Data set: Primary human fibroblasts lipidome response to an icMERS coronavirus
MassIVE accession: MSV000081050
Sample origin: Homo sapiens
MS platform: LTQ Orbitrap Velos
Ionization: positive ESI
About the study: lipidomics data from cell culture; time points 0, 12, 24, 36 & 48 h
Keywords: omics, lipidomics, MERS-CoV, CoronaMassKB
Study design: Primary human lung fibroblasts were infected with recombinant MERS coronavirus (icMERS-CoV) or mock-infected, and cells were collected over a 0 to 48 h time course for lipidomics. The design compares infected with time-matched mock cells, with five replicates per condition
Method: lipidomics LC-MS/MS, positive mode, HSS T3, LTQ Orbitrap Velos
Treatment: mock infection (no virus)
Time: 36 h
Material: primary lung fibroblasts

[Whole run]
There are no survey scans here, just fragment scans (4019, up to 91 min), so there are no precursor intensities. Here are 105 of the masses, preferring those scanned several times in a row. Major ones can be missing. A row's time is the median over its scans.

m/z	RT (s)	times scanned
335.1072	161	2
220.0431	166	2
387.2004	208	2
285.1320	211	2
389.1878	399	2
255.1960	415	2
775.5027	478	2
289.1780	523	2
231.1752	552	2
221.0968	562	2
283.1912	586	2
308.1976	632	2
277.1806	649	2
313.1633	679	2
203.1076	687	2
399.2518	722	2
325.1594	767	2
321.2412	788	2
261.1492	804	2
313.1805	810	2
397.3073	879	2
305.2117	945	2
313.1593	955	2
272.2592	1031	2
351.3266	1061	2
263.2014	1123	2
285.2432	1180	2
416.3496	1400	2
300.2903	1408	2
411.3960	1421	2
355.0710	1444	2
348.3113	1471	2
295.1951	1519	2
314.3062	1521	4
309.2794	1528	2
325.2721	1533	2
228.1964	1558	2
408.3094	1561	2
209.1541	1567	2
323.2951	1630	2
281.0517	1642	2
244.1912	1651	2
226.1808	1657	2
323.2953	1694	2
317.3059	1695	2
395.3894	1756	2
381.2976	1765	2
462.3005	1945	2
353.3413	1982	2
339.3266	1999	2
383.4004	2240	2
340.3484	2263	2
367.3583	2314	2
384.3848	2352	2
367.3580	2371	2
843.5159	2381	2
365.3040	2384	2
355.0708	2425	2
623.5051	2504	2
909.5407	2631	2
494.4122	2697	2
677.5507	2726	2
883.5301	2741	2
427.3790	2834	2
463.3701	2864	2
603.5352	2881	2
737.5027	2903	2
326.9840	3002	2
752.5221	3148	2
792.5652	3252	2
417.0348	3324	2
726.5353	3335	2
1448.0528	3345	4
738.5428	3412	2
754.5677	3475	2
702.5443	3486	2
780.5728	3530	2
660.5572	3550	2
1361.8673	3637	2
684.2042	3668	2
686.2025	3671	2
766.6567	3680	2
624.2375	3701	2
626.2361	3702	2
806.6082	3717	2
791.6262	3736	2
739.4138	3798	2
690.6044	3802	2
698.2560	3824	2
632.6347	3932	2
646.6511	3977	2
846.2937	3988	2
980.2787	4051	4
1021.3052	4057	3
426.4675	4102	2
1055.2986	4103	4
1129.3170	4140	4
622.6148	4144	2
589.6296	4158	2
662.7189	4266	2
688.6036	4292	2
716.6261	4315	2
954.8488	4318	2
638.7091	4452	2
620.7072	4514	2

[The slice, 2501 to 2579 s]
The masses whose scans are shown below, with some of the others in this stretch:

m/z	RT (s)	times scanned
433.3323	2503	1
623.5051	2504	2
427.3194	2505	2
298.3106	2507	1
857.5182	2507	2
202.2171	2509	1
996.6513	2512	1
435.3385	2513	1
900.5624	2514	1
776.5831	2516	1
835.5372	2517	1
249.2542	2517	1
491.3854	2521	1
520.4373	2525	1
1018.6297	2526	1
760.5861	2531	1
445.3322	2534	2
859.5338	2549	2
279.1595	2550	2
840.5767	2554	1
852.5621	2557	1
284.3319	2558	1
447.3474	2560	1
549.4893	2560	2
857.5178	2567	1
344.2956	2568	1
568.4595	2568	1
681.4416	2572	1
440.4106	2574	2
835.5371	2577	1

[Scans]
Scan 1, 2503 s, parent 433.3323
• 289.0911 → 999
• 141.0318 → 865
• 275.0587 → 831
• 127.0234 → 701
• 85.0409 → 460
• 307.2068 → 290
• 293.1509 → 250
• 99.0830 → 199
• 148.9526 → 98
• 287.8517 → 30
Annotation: Best ion formula, uncertain: C27H45O4+. A better scan would help confirm this. Much of the strong signal is not assigned to this ion.

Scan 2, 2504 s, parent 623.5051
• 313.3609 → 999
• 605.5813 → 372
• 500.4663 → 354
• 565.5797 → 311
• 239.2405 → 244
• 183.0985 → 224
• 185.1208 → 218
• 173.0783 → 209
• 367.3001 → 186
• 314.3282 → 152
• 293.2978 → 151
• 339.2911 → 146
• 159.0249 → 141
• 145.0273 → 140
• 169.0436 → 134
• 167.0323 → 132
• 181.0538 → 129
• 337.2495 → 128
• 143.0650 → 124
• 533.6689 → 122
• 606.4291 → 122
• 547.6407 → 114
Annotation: Ion formula C41H67O4+; adduct and structure open. A better scan would help confirm this. Much of the strong signal is not assigned to this ion.

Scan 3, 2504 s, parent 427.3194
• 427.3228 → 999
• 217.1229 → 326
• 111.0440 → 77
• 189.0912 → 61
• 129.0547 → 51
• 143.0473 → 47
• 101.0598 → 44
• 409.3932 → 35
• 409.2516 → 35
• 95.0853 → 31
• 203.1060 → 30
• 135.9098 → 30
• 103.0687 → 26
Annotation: Fragments with one fitting formula: 129.0547 C6H9O3+, 111.0440 C6H7O2+, 101.0598 C5H9O2+, 95.0853 C7H11+. Ranked ion formulas (unconfirmed): C26H44NaO3+, score 0.42. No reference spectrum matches.

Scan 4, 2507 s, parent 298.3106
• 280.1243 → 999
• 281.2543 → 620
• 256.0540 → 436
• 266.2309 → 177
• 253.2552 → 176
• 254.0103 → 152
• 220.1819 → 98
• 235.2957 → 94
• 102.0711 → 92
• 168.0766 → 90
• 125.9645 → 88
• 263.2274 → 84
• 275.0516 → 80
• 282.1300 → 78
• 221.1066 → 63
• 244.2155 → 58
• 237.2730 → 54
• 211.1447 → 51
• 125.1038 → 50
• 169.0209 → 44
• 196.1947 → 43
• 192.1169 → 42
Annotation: Best ion formula, uncertain: C19H40NO+. Much of the strong signal is not assigned to this ion.

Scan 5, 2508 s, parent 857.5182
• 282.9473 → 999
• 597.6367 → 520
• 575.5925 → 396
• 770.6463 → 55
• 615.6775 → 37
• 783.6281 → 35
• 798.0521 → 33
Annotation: Likely formula C43H79O13P ([M+Na]+, ion C43H79NaO13P+). Confidence 0.92. Likely class: Glycerophospholipids. A better scan would help confirm this.
Peak formulas, by exact mass: 282.9473 C4H5NaO11P+

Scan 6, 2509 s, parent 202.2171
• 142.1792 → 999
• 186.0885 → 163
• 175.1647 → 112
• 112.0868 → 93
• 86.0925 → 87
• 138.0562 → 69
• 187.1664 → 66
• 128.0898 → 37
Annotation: Best ion formula, uncertain: C12H28NO+. Much of the strong signal is not assigned to this ion.

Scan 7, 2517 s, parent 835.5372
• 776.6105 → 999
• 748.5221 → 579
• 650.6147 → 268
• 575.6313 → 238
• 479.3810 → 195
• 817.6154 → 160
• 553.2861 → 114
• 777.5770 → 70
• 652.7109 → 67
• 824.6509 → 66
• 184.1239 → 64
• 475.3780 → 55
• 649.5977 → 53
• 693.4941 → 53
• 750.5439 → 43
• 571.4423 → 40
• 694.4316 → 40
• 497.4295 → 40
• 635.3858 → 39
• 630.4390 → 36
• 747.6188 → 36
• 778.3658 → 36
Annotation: Best ion formula, uncertain: C43H80O13P+. This ion alone may not settle the call. Much of the strong signal is not assigned to this ion.

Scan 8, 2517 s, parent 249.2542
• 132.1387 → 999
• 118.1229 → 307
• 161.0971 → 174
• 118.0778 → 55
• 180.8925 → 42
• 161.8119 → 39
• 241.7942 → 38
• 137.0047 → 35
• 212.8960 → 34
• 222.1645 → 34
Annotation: Fragments with one fitting formula: 132.1387 C7H18NO+, 118.1229 C6H16NO+. No formula scored well. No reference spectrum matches.

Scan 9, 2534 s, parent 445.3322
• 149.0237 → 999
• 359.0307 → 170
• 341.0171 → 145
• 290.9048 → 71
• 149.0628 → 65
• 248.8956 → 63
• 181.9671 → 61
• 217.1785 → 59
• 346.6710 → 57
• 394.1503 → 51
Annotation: Reads as siloxane background ion. A better scan would help confirm this. Confidence 0.93.

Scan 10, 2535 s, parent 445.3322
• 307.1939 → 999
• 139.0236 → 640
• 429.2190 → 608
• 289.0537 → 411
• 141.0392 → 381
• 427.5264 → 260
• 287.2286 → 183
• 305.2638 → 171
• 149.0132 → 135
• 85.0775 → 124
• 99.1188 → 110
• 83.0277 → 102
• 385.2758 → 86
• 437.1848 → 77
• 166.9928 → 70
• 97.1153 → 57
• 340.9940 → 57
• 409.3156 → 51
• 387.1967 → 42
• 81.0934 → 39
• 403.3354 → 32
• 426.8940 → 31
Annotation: Best ion formula, uncertain: C28H45O4+. A better scan would help confirm this. Much of the strong signal is not assigned to this ion.

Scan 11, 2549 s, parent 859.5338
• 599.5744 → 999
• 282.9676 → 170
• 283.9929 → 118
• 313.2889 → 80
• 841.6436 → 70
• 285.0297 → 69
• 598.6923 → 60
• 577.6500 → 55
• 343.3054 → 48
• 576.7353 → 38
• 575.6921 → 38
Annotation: Best ion formula, uncertain: C45H80O13P+. A better scan would help confirm this.

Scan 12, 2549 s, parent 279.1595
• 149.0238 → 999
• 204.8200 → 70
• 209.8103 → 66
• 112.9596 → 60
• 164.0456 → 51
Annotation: Likely formula C16H22O4 ([M+H]+, ion C16H23O4+). Confidence 0.80. Likely class: Benzene and substituted derivatives.
Peak formulas, by exact mass: 149.0238 C8H5O3+

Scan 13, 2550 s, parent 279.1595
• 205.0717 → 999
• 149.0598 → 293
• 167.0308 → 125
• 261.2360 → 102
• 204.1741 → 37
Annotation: Best ion formula, uncertain: C16H23O4+. Much of the strong signal is not assigned to this ion.

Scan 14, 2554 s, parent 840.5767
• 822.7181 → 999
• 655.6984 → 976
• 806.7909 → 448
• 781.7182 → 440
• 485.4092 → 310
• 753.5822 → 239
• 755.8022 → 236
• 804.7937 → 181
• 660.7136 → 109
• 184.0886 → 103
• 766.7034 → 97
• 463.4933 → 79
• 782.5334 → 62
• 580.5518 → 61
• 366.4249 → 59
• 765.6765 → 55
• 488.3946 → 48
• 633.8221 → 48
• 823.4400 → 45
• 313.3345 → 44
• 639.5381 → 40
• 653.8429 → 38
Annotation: Best ion formula, uncertain: C46H83NO10P+. A better scan would help confirm this. Much of the strong signal is not assigned to this ion.

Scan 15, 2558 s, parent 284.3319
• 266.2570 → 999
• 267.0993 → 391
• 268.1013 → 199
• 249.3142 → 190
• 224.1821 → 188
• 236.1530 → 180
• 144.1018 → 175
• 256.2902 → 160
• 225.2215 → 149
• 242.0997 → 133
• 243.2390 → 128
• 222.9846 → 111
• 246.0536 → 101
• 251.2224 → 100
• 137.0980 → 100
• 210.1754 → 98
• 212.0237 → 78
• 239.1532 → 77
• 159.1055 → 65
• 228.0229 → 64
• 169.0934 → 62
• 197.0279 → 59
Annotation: Best ion formula, uncertain: C19H42N+. Much of the strong signal is not assigned to this ion.

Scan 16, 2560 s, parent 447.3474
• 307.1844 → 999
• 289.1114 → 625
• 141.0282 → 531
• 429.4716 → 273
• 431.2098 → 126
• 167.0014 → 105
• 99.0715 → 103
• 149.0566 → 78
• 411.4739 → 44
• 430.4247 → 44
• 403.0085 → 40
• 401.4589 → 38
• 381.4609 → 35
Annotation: Best ion formula, uncertain: C28H47O4+. Much of the strong signal is not assigned to this ion.

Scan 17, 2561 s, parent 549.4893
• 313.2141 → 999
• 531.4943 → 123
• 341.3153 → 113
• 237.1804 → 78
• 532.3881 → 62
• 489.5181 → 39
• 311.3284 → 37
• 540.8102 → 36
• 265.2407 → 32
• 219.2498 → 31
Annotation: Ion formula C35H65O4+; adduct and structure open. A better scan would help confirm this. Much of the strong signal is not assigned to this ion.

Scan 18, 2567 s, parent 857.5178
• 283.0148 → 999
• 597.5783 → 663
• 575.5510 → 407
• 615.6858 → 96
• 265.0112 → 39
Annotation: Best ion formula, uncertain: C43H79NaO13P+.

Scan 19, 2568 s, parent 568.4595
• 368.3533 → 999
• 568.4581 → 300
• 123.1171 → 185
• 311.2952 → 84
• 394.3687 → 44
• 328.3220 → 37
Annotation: Likely formula C33H61NO6 ([M+H]+, ion C33H62NO6+). Confidence 0.83.
Peak formulas, by exact mass: 568.4581 precursor; 394.3687 C25H48NO2+; 368.3533 C23H46NO2+; 311.2952 C20H39O2+; 123.1171 C9H15+
Possible structures for C33H61NO6 [M+H]+ (probability): CCCCCCCCCCCCCCCCCC(=O)OCCN1C(C)(C)CC(OC(=O)CCC(=O)O)CC1(C)C (in silico) 0.21; other 0.79

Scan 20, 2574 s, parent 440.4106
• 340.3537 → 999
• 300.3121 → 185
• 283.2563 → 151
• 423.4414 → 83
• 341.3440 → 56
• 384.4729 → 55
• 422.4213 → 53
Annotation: Ion formula C27H54NO3+; adduct and structure open. A better scan would help confirm this. Much of the strong signal is not assigned to this ion.

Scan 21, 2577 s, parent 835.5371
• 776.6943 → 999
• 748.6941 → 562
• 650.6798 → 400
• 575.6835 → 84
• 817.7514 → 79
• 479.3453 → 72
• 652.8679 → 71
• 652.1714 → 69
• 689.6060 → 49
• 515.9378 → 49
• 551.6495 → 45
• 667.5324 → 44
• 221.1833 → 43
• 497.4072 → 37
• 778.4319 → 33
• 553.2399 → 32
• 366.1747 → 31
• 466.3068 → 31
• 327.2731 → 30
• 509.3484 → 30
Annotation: Best ion formula, uncertain: C43H80O13P+. This ion alone may not settle the call. Much of the strong signal is not assigned to this ion.

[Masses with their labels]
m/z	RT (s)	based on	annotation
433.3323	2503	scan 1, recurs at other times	tentatively C27H45O4+ (the spectrum may be mixed) (perhaps background, or a peak's tail)
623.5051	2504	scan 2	probably C41H67O4+ (the spectrum may be mixed)
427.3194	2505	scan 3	unlabelled
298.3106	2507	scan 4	tentatively C19H40NO+ (the spectrum may be mixed)
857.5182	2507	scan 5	probably C43H79O13P [M+Na]+
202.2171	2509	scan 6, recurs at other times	tentatively C12H28NO+ (the spectrum may be mixed) (perhaps background, or a peak's tail)
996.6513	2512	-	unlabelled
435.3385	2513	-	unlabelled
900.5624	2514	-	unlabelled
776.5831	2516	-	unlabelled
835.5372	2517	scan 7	tentatively C43H80O13P+ (the spectrum may be mixed)
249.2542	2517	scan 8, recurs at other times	unlabelled (perhaps background, or a peak's tail)
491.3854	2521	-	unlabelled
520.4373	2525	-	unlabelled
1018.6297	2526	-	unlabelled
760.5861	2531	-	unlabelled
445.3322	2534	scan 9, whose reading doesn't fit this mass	unlabelled
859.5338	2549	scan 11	tentatively C45H80O13P+
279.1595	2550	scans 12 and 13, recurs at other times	probably C16H22O4 [M+H]+ (perhaps background, or a peak's tail)
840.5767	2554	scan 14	tentatively C46H83NO10P+ (the spectrum may be mixed)
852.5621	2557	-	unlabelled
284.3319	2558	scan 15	tentatively C19H42N+ (the spectrum may be mixed)
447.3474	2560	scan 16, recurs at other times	tentatively C28H47O4+ (the spectrum may be mixed) (perhaps background, or a peak's tail)
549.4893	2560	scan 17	probably C35H65O4+ (the spectrum may be mixed)
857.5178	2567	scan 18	tentatively C43H79NaO13P+
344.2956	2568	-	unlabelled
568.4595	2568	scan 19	probably C33H61NO6 [M+H]+
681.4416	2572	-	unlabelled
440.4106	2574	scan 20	probably C27H54NO3+ (the spectrum may be mixed)
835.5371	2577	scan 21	tentatively C43H80O13P+ (the spectrum may be mixed)